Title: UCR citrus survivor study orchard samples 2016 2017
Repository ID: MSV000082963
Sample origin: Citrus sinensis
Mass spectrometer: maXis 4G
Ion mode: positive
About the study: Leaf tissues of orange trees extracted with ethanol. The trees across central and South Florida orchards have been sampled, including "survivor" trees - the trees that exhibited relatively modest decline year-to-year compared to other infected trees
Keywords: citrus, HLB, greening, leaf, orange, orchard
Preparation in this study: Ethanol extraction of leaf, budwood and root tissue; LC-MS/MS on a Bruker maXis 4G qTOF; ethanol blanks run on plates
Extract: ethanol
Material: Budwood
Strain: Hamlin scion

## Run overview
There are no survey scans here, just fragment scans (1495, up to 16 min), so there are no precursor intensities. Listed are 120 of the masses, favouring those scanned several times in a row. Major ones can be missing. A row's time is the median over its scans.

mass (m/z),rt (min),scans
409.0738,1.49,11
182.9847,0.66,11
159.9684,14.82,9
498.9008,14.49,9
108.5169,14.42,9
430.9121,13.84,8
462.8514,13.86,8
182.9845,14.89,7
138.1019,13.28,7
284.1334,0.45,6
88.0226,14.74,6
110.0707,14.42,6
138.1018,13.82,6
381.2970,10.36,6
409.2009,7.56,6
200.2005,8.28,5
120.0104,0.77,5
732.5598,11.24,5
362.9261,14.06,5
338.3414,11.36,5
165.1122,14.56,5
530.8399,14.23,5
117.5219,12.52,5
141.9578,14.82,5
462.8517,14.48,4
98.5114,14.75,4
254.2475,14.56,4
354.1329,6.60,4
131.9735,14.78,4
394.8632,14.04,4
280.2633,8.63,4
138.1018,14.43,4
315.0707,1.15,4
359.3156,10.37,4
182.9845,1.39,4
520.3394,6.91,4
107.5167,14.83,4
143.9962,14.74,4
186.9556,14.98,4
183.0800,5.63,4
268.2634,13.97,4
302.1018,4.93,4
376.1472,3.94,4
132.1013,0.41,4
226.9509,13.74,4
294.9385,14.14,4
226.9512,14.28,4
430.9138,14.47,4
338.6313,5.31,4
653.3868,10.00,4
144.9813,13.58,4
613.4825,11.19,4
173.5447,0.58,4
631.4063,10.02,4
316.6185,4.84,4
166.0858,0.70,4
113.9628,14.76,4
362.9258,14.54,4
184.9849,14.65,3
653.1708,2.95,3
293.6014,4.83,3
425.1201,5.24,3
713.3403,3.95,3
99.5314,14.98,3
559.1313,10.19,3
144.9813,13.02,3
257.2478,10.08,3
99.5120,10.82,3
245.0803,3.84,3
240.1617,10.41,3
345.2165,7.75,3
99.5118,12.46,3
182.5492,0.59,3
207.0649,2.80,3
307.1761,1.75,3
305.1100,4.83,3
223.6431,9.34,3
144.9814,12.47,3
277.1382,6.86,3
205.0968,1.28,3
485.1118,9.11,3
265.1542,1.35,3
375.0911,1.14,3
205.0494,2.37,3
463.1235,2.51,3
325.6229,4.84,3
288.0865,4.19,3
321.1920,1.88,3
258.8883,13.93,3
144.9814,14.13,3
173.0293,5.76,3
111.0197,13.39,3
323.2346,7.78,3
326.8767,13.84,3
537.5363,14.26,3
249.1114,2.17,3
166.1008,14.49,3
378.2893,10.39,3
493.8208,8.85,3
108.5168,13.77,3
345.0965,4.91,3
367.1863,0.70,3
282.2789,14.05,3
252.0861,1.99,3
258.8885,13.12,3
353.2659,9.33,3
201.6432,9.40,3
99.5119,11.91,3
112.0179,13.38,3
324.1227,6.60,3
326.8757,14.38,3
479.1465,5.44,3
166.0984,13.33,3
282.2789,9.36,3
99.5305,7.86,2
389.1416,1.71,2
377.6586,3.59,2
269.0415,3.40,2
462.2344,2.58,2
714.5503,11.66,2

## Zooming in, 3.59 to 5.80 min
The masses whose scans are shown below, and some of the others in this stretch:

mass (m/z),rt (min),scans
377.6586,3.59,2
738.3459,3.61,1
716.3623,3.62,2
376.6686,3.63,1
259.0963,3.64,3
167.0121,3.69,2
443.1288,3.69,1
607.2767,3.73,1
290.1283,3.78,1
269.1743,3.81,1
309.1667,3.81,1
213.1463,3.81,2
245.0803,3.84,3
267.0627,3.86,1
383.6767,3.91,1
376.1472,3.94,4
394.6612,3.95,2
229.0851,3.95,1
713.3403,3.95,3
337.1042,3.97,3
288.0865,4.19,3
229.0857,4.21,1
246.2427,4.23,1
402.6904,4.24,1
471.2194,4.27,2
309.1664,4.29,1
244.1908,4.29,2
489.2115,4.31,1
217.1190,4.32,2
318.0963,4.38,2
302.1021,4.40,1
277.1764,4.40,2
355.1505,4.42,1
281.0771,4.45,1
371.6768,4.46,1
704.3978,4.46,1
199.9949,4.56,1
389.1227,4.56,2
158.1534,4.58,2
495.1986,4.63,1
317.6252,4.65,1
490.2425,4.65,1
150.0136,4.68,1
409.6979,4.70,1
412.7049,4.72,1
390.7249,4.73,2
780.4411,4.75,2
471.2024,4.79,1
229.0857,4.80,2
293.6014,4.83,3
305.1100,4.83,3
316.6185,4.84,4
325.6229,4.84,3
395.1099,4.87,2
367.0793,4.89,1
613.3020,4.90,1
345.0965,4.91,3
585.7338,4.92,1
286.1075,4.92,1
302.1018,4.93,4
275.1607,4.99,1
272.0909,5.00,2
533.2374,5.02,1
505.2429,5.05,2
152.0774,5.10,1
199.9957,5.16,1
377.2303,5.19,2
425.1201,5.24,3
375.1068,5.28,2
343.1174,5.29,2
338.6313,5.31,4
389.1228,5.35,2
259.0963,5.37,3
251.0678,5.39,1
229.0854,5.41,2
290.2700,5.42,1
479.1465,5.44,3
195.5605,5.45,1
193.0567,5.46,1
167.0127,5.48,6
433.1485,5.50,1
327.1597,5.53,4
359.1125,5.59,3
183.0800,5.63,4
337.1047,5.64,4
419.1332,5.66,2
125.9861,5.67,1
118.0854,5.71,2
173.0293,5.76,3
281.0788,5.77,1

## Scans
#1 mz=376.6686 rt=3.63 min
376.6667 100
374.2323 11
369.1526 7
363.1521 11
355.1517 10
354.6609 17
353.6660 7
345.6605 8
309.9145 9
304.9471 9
Likely inorganic or metal-containing ion. This scan alone may not settle the call.

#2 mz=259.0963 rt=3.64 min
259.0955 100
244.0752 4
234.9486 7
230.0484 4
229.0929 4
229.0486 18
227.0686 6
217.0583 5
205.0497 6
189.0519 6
The ion is C15H15O4+.

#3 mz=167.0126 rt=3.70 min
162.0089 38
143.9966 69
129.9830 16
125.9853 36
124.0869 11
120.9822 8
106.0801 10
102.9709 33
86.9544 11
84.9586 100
Likely inorganic or metal-containing ion.

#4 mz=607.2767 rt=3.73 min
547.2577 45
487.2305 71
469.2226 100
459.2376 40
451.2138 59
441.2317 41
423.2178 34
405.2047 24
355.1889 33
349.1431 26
Likely formula C31H42O12 ([M+H]+, ion C31H43O12+).
Peak formulas, by exact mass:
- m/z 355.1889 C22H27O4+
- m/z 423.2178 C26H31O5+
- m/z 441.2317 C19H37O11+
- m/z 451.2138 C20H35O11+
- m/z 459.2376 C26H35O7+
- m/z 469.2226 C27H33O7+
- m/z 487.2305 C27H35O8+
- m/z 547.2577 C29H39O10+

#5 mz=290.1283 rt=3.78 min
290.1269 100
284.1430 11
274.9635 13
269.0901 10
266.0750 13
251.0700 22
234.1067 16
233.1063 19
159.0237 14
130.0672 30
Best ion formula, uncertain: C18H16N3O+. This scan alone may not settle the call.

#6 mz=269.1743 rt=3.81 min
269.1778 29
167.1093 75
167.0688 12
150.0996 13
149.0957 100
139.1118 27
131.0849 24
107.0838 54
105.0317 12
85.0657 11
Likely formula C15H24O4 ([M+H]+, ion C15H25O4+).

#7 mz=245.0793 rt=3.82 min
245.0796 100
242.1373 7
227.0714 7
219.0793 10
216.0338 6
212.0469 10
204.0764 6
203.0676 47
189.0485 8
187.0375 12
Best ion formula, uncertain: C14H13O4+.

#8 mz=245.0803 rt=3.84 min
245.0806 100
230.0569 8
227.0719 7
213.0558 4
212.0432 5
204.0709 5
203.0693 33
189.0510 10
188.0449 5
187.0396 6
Likely formula C14H12O4 ([M+H]+, ion C14H13O4+).
Chance of each structure for C14H12O4 [M+H]+:
- 7-methoxy-8-[(E)-3-oxobut-1-enyl]chromen-2-one, COc1ccc2ccc(=O)oc2c1C=CC(C)=O (12%)
- Suberenone, COc1cc2oc(=O)ccc2cc1C=CC(C)=O (7%)
- none of these (81%)
Peak formulas, by exact mass:
- m/z 187.0396 C11H7O3+
- m/z 203.0693 C12H11O3+
- m/z 213.0558 C13H9O3+
- m/z 227.0719 C14H11O3+
- m/z 245.0806 C14H13O4+ precursor

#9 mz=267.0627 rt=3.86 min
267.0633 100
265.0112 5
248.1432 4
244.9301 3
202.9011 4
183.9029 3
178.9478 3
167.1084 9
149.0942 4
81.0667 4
Appears at about the same time as scan 8, and the two masses fit one molecule, C14H12O4, as [M+H]+ there and [M+Na]+ here. The ion is then C14H12NaO4+.

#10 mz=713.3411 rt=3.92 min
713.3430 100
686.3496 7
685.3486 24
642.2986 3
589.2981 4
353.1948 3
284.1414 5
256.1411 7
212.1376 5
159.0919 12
Likely formula C37H44N8O7 ([M+H]+, ion C37H45N8O7+). Class: Carboxylic acids and derivatives.
Chance of each structure for C37H44N8O7 [M+H]+:
- CC1NC(=O)CNC(=O)CNC(=O)C(Cc2ccccc2)NC(=O)C(Cc2c[nH]c3ccccc23)NC(=O)C2CCCN2C(=O)C2CCCN2C1=O (in silico) (21%)
- none of these (79%)
Peak formulas, by exact mass:
- m/z 159.0919 C10H11N2+
- m/z 256.1411 C10H18N5O3+
- m/z 642.2986 C34H40N7O6+
- m/z 685.3486 C36H45N8O6+
- m/z 713.3430 C37H45N8O7+ precursor

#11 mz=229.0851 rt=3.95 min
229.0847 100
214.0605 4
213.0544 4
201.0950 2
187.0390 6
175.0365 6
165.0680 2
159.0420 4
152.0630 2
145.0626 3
Best ion formula, uncertain: C14H13O3+.

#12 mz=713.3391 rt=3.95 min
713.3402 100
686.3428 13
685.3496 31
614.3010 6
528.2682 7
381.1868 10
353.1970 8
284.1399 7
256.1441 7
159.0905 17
Likely formula C37H44N8O7 ([M+H]+, ion C37H45N8O7+). Class: Carboxylic acids and derivatives. This scan alone may not settle the call.
Chance of each structure for C37H44N8O7 [M+H]+:
- CC1NC(=O)CNC(=O)CNC(=O)C(Cc2ccccc2)NC(=O)C(Cc2c[nH]c3ccccc23)NC(=O)C2CCCN2C(=O)C2CCCN2C1=O (in silico) (19%)
- none of these (81%)
Peak formulas, by exact mass:
- m/z 159.0905 C10H11N2+
- m/z 256.1441 C15H18N3O+
- m/z 284.1399 C16H18N3O2+
- m/z 614.3010 C34H40N5O6+
- m/z 685.3496 C36H45N8O6+
- m/z 713.3402 C37H45N8O7+ precursor

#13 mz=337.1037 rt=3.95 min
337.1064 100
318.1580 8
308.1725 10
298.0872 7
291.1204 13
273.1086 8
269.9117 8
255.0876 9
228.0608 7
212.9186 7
The ion is C18H18NaO5+. This ion alone may not settle the call.

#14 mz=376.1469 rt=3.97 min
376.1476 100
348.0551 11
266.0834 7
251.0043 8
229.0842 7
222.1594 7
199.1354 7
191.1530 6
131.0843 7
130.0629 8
Best ion formula, uncertain: C18H22N3O6+. This scan alone may not settle the call.

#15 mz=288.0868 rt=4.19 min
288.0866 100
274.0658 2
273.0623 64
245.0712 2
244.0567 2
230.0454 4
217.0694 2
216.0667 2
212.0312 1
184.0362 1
Likely formula C15H13NO5 ([M+H]+, ion C15H14NO5+).
Peak formulas, by exact mass:
- m/z 230.0454 C12H8NO4+
- m/z 288.0866 C15H14NO5+ precursor

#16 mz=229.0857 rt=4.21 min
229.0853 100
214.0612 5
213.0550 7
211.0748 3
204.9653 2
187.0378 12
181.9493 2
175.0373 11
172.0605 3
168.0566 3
The ion is C14H13O3+.
Chance of each structure:
- Seselin, CC1(C)C=Cc2c(ccc3ccc(=O)oc23)O1 as [M+H]+ (11%)
- Marmesin, CC(C)(O)C1Cc2cc3ccc(=O)oc3cc2O1 as [M+H-H2O]+ (6%)
- none of these (83%)
Peak formulas, by exact mass:
- m/z 175.0373 C10H7O3+
- m/z 187.0378 C11H7O3+
- m/z 211.0748 C14H11O2+
- m/z 213.0550 C13H9O3+
- m/z 229.0853 C14H13O3+ precursor

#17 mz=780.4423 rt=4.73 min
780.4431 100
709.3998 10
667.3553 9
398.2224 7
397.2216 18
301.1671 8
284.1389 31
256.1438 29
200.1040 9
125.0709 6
Likely formula C39H57N9O8 ([M+H]+, ion C39H58N9O8+). Class: Carboxylic acids and derivatives.
Peak formulas, by exact mass:
- m/z 125.0709 C6H9N2O+
- m/z 256.1438 C15H18N3O+
- m/z 284.1389 C16H18N3O2+
- m/z 709.3998 C36H53N8O7+
- m/z 780.4431 C39H58N9O8+ precursor

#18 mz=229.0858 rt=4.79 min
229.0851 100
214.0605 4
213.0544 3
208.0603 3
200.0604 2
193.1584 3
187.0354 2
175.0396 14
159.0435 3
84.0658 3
The ion is C14H13O3+.
Chance of each structure:
- Marmesin, CC(C)(O)C1Cc2cc3ccc(=O)oc3cc2O1 as [M+H-H2O]+ (11%)
- Seselin, CC1(C)C=Cc2c(ccc3ccc(=O)oc23)O1 as [M+H]+ (9%)
- Aegelinol, CC1(C)Oc2cc3oc(=O)ccc3cc2CC1O as [M+H-H2O]+ (3%)
- none of these (77%)
Peak formulas, by exact mass:
- m/z 159.0435 C10H7O2+
- m/z 175.0396 C10H7O3+
- m/z 213.0544 C13H9O3+
- m/z 229.0851 C14H13O3+ precursor

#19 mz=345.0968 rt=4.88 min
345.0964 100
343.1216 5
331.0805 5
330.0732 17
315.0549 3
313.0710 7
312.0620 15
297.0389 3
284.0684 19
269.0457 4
Likely formula C18H16O7 ([M+H]+, ion C18H17O7+). Class: Flavonoids.
Chance of each structure for C18H16O7 [M+H]+:
- Cirsilineol, COc1cc(-c2cc(=O)c3c(O)c(OC)c(OC)cc3o2)ccc1O (50%)
- Eupatorin, COc1ccc(-c2cc(=O)c3c(O)c(OC)c(OC)cc3o2)cc1O (31%)
- none of these (19%)
Peak formulas, by exact mass:
- m/z 269.0457 C15H9O5+
- m/z 297.0389 C16H9O6+
- m/z 313.0710 C17H13O6+
- m/z 331.0805 C17H15O7+
- m/z 345.0964 C18H17O7+ precursor

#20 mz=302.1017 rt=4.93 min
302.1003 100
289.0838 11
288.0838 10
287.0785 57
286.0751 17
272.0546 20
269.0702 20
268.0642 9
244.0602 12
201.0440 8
The ion is C16H16NO5+.
Chance of each structure for C16H15NO5 [M+H]+:
- Citrusinine I, COc1cc(O)c2c(=O)c3cccc(O)c3n(C)c2c1OC (20%)
- Citpressine I, COc1cc(O)c2c(=O)c3ccc(O)c(OC)c3n(C)c2c1 (8%)
- 1,5-dihydroxy-2,3-dimethoxy-10-methyl-9-acridone, COc1cc2c(c(O)c1OC)c(=O)c1cccc(O)c1n2C (6%)
- none of these (66%)
Peak formulas, by exact mass:
- m/z 244.0602 C13H10NO4+
- m/z 272.0546 C14H10NO5+
- m/z 302.1003 C16H16NO5+ precursor

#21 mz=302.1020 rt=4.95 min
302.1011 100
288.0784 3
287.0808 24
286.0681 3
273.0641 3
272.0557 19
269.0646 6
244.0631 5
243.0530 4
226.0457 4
The ion is C16H16NO5+. Class: Quinolines and derivatives.
Chance of each structure for C16H15NO5 [M+H]+:
- Citrusinine I, COc1cc(O)c2c(=O)c3cccc(O)c3n(C)c2c1OC (22%)
- 3,5-dihydroxy-1,4-dimethoxy-10-methylacridin-9-one, COc1cc(O)c(OC)c2c1c(=O)c1cccc(O)c1n2C (7%)
- Citpressine I, COc1cc(O)c2c(=O)c3ccc(O)c(OC)c3n(C)c2c1 (6%)
- 1,5-dihydroxy-2,3-dimethoxy-10-methyl-9-acridone, COc1cc2c(c(O)c1OC)c(=O)c1cccc(O)c1n2C (4%)
- 1,3-dihydroxy-5,6-dimethoxy-10-methylacridin-9-one, COc1ccc2c(=O)c3c(O)cc(O)cc3n(C)c2c1OC (4%)
- none of these (57%)
Peak formulas, by exact mass:
- m/z 272.0557 C14H10NO5+
- m/z 286.0681 C15H12NO5+
- m/z 302.1011 C16H16NO5+ precursor

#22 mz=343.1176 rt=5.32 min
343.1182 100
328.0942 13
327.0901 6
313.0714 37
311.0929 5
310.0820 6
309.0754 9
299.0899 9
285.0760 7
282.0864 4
[M+H]+ of C19H18O6. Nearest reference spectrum Scutellarein tetramethyl ether, COc1ccc(-c2cc(=O)c3c(OC)c(OC)c(OC)cc3o2)cc1; the fit is partial, so an isomer is as likely. Compound class: Phenylpropanoids and polyketides / Flavonoids.
Peak formulas, by exact mass:
- m/z 285.0760 C16H13O5+
- m/z 299.0899 C17H15O5+
- m/z 309.0754 C18H13O5+
- m/z 311.0929 C18H15O5+
- m/z 313.0714 C17H13O6+
- m/z 343.1182 C19H19O6+ precursor

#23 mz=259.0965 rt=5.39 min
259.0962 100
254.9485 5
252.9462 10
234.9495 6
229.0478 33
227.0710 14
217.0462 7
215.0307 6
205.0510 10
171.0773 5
The ion is C15H15O4+.
Chance of each structure for C15H14O4 [M+H]+:
- 5-Methoxyseselin, COc1cc2c(c3oc(=O)ccc13)C=CC(C)(C)O2 (8%)
- 4-methoxy-8,8-dimethylpyrano[2,3-f]chromen-2-one, COc1cc(=O)oc2c3c(ccc12)OC(C)(C)C=C3 (4%)
- none of these (88%)
Peak formulas, by exact mass:
- m/z 205.0510 C11H9O4+
- m/z 227.0710 C14H11O3+
- m/z 229.0478 C13H9O4+
- m/z 259.0962 C15H15O4+ precursor

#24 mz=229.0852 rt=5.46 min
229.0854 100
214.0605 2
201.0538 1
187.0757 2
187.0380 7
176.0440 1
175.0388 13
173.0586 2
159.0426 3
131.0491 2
The ion is C14H13O3+. Class: Coumarins and derivatives.
Peak formulas, by exact mass:
- m/z 131.0491 C9H7O+
- m/z 159.0426 C10H7O2+
- m/z 173.0586 C11H9O2+
- m/z 175.0388 C10H7O3+
- m/z 187.0380 C11H7O3+
- m/z 187.0757 C12H11O2+
- m/z 201.0538 C12H9O3+
- m/z 229.0854 C14H13O3+ precursor

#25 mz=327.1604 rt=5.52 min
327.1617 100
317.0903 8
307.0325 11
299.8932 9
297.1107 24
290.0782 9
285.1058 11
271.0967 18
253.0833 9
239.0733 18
Best ion formula, uncertain: C20H23O4+.

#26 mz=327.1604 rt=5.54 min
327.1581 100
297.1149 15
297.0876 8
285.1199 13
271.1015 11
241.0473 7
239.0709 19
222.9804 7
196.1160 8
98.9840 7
The ion is C20H23O4+. This scan alone may not settle the call.

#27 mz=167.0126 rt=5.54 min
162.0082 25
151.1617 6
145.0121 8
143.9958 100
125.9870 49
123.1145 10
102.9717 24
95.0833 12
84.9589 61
Likely inorganic or metal-containing ion.

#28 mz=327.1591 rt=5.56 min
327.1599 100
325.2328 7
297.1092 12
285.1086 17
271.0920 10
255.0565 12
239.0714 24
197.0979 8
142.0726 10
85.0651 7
Best ion formula, uncertain: C20H23O4+.

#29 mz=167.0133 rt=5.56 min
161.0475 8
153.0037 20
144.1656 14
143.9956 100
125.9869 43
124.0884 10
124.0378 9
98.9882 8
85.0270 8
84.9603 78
Probably not a sample metabolite as such: calcium adduct ion, CaC5H7N2O2+. This scan alone may not settle the call.

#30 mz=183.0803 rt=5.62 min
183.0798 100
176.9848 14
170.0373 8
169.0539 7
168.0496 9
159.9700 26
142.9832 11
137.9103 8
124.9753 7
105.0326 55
Best ion formula, uncertain: C13H11O+.

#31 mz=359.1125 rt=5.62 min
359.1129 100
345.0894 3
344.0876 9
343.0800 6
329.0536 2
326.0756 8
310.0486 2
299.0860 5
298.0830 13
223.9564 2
Likely formula C19H18O7 ([M+H]+, ion C19H19O7+).

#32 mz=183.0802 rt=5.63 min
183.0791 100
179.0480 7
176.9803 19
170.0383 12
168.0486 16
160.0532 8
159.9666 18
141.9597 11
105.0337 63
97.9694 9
[M+H]+ of C13H10O; best candidate, uncertain: Benzophenone, O=C(c1ccccc1)c1ccccc1.

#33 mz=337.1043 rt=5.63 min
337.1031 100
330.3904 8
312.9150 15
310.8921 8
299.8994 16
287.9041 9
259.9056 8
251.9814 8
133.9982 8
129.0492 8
Best ion formula, uncertain: C18H18NaO5+. This ion alone may not settle the call.

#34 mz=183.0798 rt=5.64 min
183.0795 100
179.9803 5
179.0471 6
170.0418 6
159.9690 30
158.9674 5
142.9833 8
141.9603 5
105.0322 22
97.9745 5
The ion is C13H11O+. This scan alone may not settle the call.

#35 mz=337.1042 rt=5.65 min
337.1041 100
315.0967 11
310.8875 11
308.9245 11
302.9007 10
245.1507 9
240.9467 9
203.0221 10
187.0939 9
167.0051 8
Best ion formula, uncertain: C18H18NaO5+. This ion alone may not settle the call.

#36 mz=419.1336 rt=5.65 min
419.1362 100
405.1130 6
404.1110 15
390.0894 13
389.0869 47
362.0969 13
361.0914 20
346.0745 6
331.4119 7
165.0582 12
Likely formula C21H22O9 ([M+H]+, ion C21H23O9+).

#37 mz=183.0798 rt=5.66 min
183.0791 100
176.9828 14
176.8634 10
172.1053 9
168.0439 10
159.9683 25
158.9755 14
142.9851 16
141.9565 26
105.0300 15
The ion is C13H11O+. This scan alone may not settle the call. Some main peaks are unassigned, so the spectrum may be mixed.

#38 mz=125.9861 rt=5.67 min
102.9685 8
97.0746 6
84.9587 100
Probably not a sample metabolite as such: calcium adduct ion, CaC3H4NO2+. This scan alone may not settle the call.

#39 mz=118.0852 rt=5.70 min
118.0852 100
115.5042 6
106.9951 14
The ion is C5H12NO2+. This scan alone may not settle the call.

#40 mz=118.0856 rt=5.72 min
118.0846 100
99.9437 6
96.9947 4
Best ion formula, uncertain: C5H12NO2+. This scan alone may not settle the call.

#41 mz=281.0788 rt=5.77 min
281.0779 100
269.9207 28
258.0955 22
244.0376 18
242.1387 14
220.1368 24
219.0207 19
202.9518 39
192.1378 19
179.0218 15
Best ion formula, uncertain: C15H14NaO4+. This scan alone may not settle the call. Some main peaks are unassigned, so the spectrum may be mixed.

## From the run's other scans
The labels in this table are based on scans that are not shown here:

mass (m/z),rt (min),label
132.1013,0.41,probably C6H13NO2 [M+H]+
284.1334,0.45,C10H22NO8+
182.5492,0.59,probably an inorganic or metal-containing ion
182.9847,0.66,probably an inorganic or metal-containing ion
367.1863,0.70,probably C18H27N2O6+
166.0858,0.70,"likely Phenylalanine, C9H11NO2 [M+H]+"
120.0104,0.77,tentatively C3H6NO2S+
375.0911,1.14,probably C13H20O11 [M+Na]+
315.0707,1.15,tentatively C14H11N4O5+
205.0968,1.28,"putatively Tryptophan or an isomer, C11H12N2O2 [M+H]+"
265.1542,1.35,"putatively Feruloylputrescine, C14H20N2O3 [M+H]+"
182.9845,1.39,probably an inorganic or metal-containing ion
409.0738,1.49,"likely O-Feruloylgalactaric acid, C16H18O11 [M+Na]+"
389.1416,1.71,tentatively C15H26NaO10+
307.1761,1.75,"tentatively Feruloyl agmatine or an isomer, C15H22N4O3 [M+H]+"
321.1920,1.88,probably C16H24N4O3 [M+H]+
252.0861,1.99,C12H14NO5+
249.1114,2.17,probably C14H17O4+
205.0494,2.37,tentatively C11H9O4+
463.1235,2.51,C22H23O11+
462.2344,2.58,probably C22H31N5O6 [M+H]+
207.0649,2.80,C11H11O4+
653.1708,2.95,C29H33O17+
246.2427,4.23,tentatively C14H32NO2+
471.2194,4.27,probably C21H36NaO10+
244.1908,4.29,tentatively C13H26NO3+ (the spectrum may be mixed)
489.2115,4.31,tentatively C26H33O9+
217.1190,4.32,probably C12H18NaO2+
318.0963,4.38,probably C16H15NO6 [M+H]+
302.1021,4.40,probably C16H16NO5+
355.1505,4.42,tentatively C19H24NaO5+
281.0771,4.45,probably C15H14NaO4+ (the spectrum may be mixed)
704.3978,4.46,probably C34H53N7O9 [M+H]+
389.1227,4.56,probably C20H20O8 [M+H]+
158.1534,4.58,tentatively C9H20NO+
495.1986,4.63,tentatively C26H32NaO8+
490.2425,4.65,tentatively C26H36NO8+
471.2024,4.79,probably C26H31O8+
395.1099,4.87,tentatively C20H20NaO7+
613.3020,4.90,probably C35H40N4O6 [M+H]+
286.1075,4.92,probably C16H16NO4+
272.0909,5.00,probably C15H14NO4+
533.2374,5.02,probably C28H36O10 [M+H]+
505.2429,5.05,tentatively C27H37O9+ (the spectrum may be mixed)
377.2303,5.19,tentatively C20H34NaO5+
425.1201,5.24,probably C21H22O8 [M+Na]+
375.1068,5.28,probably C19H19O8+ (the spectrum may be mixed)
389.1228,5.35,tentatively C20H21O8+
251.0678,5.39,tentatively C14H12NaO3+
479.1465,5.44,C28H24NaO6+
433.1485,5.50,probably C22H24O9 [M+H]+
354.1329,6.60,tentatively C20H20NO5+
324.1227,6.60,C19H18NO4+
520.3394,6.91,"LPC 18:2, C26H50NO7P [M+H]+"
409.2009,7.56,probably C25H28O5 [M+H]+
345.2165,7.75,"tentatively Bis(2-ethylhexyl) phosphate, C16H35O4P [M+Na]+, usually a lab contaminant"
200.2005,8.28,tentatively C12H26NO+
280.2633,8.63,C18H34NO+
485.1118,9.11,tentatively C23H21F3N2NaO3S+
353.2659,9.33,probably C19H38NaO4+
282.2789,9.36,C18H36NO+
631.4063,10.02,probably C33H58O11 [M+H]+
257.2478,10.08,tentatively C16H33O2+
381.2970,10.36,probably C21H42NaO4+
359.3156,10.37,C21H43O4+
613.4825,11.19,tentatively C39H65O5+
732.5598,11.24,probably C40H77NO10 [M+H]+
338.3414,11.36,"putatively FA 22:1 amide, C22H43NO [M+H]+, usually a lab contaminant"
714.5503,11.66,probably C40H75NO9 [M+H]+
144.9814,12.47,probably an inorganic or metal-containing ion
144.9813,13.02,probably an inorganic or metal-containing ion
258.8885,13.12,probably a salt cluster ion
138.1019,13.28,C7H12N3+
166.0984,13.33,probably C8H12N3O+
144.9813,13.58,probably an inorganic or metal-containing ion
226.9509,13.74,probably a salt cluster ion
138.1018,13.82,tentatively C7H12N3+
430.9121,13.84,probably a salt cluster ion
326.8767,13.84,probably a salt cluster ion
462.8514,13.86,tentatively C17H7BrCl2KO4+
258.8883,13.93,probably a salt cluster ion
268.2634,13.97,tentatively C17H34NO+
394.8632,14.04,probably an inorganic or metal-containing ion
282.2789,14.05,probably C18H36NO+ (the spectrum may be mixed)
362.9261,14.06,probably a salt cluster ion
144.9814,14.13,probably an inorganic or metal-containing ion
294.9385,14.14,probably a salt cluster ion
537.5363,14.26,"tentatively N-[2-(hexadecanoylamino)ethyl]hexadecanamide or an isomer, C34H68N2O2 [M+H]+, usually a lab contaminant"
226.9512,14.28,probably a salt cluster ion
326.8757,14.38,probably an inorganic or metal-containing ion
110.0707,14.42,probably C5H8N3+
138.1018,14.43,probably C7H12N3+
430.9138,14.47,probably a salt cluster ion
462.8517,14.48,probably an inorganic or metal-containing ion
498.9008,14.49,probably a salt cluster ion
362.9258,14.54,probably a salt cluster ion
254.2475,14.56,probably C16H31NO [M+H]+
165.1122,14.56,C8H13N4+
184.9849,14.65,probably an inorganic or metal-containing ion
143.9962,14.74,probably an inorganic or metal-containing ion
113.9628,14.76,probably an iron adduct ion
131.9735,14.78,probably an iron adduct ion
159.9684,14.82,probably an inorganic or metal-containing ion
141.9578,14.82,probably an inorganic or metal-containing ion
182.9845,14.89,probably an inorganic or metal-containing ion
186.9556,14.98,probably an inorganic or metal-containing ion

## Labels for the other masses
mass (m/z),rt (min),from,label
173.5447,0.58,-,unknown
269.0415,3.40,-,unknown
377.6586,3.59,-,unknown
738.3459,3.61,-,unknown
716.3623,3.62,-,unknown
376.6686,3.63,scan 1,probably an inorganic or metal-containing ion
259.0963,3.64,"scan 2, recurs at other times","probably C15H15O4+ (perhaps background, or a peak's tail)"
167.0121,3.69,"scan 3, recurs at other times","probably an inorganic or metal-containing ion (perhaps background, or a peak's tail)"
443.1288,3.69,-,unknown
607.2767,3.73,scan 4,probably C31H42O12 [M+H]+
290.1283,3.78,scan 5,tentatively C18H16N3O+
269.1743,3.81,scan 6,probably C15H24O4 [M+H]+
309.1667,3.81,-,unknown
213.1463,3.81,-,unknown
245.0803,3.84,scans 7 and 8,probably C14H12O4 [M+H]+
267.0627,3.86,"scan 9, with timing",probably [M+Na]+ of the molecule that gives 245.0803 (C14H12O4)
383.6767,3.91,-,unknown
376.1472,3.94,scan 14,tentatively C18H22N3O6+
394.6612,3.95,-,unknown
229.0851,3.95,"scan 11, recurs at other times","tentatively C14H13O3+ (perhaps background, or a peak's tail)"
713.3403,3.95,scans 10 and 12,probably C37H44N8O7 [M+H]+
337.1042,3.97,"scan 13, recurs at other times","probably C18H18NaO5+ (perhaps background, or a peak's tail)"
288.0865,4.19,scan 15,probably C15H13NO5 [M+H]+
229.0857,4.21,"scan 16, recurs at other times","C14H13O3+ (perhaps background, or a peak's tail)"
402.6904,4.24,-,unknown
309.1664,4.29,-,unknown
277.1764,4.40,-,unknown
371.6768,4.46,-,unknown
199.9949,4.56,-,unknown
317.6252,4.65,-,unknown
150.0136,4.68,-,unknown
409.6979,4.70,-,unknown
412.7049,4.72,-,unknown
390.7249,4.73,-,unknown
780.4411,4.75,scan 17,probably C39H57N9O8 [M+H]+
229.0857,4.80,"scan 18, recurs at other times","C14H13O3+ (perhaps background, or a peak's tail)"
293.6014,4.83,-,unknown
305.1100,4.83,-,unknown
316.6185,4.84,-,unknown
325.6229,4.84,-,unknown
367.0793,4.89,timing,probably [M+Na]+ of the molecule that gives 345.0965 (C18H16O7)
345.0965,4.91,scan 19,probably C18H16O7 [M+H]+
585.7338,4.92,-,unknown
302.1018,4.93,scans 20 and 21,C16H16NO5+
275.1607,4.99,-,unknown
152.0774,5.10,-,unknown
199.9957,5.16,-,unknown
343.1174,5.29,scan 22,"tentatively Scutellarein tetramethyl ether or an isomer, C19H18O6 [M+H]+"
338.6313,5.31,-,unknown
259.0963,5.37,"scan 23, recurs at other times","C15H15O4+ (perhaps background, or a peak's tail)"
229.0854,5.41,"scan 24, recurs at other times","C14H13O3+ (perhaps background, or a peak's tail)"
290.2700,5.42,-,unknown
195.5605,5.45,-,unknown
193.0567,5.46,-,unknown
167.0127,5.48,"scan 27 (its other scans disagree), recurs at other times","probably an inorganic or metal-containing ion (perhaps background, or a peak's tail)"
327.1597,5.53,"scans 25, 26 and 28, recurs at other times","tentatively C20H23O4+ (perhaps background, or a peak's tail)"
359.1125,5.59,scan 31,probably C19H18O7 [M+H]+
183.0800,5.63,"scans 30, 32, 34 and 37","tentatively Benzophenone, C13H10O [M+H]+, usually a lab contaminant"
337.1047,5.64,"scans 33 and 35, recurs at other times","tentatively C18H18NaO5+ (perhaps background, or a peak's tail)"
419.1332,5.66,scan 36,probably C21H22O9 [M+H]+
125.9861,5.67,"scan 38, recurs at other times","probably a calcium adduct ion (perhaps background, or a peak's tail)"
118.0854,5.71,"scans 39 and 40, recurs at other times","probably C5H12NO2+ (perhaps background, or a peak's tail)"
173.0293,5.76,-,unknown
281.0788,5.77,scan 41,tentatively C15H14NaO4+ (the spectrum may be mixed)
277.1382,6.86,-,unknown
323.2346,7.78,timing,"probably [M+H]+ of the molecule that gives 345.2165 (tentatively Bis(2-ethylhexyl) phosphate), usually a lab contaminant"
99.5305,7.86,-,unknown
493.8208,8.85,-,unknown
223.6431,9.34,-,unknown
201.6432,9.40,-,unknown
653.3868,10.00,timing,probably [M+Na]+ of the molecule that gives 631.4063 (C33H58O11)
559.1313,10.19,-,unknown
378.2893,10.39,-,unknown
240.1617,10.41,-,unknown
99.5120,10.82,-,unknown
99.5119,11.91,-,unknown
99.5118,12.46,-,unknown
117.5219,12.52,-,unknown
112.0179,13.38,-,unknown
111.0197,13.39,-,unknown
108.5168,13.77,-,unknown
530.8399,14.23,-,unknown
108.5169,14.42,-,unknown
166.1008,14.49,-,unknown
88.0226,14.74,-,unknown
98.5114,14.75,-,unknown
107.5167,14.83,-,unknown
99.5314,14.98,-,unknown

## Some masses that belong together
- At 3.84 min, 2 masses probably come from one molecule, C14H12O4: 245.0803 [M+H]+ and 267.0627 [M+Na]+.
- At 4.91 min, 2 masses probably come from one molecule, C18H16O7: 345.0965 [M+H]+ and 367.0793 [M+Na]+.
- At 7.75 min, 2 masses probably come from one molecule, tentatively Bis(2-ethylhexyl) phosphate (C16H35O4P), usually a lab contaminant: 345.2165 [M+Na]+ and 323.2346 [M+H]+.
- At 10.02 min, 2 masses probably come from one molecule, C33H58O11: 631.4063 [M+H]+ and 653.3868 [M+Na]+.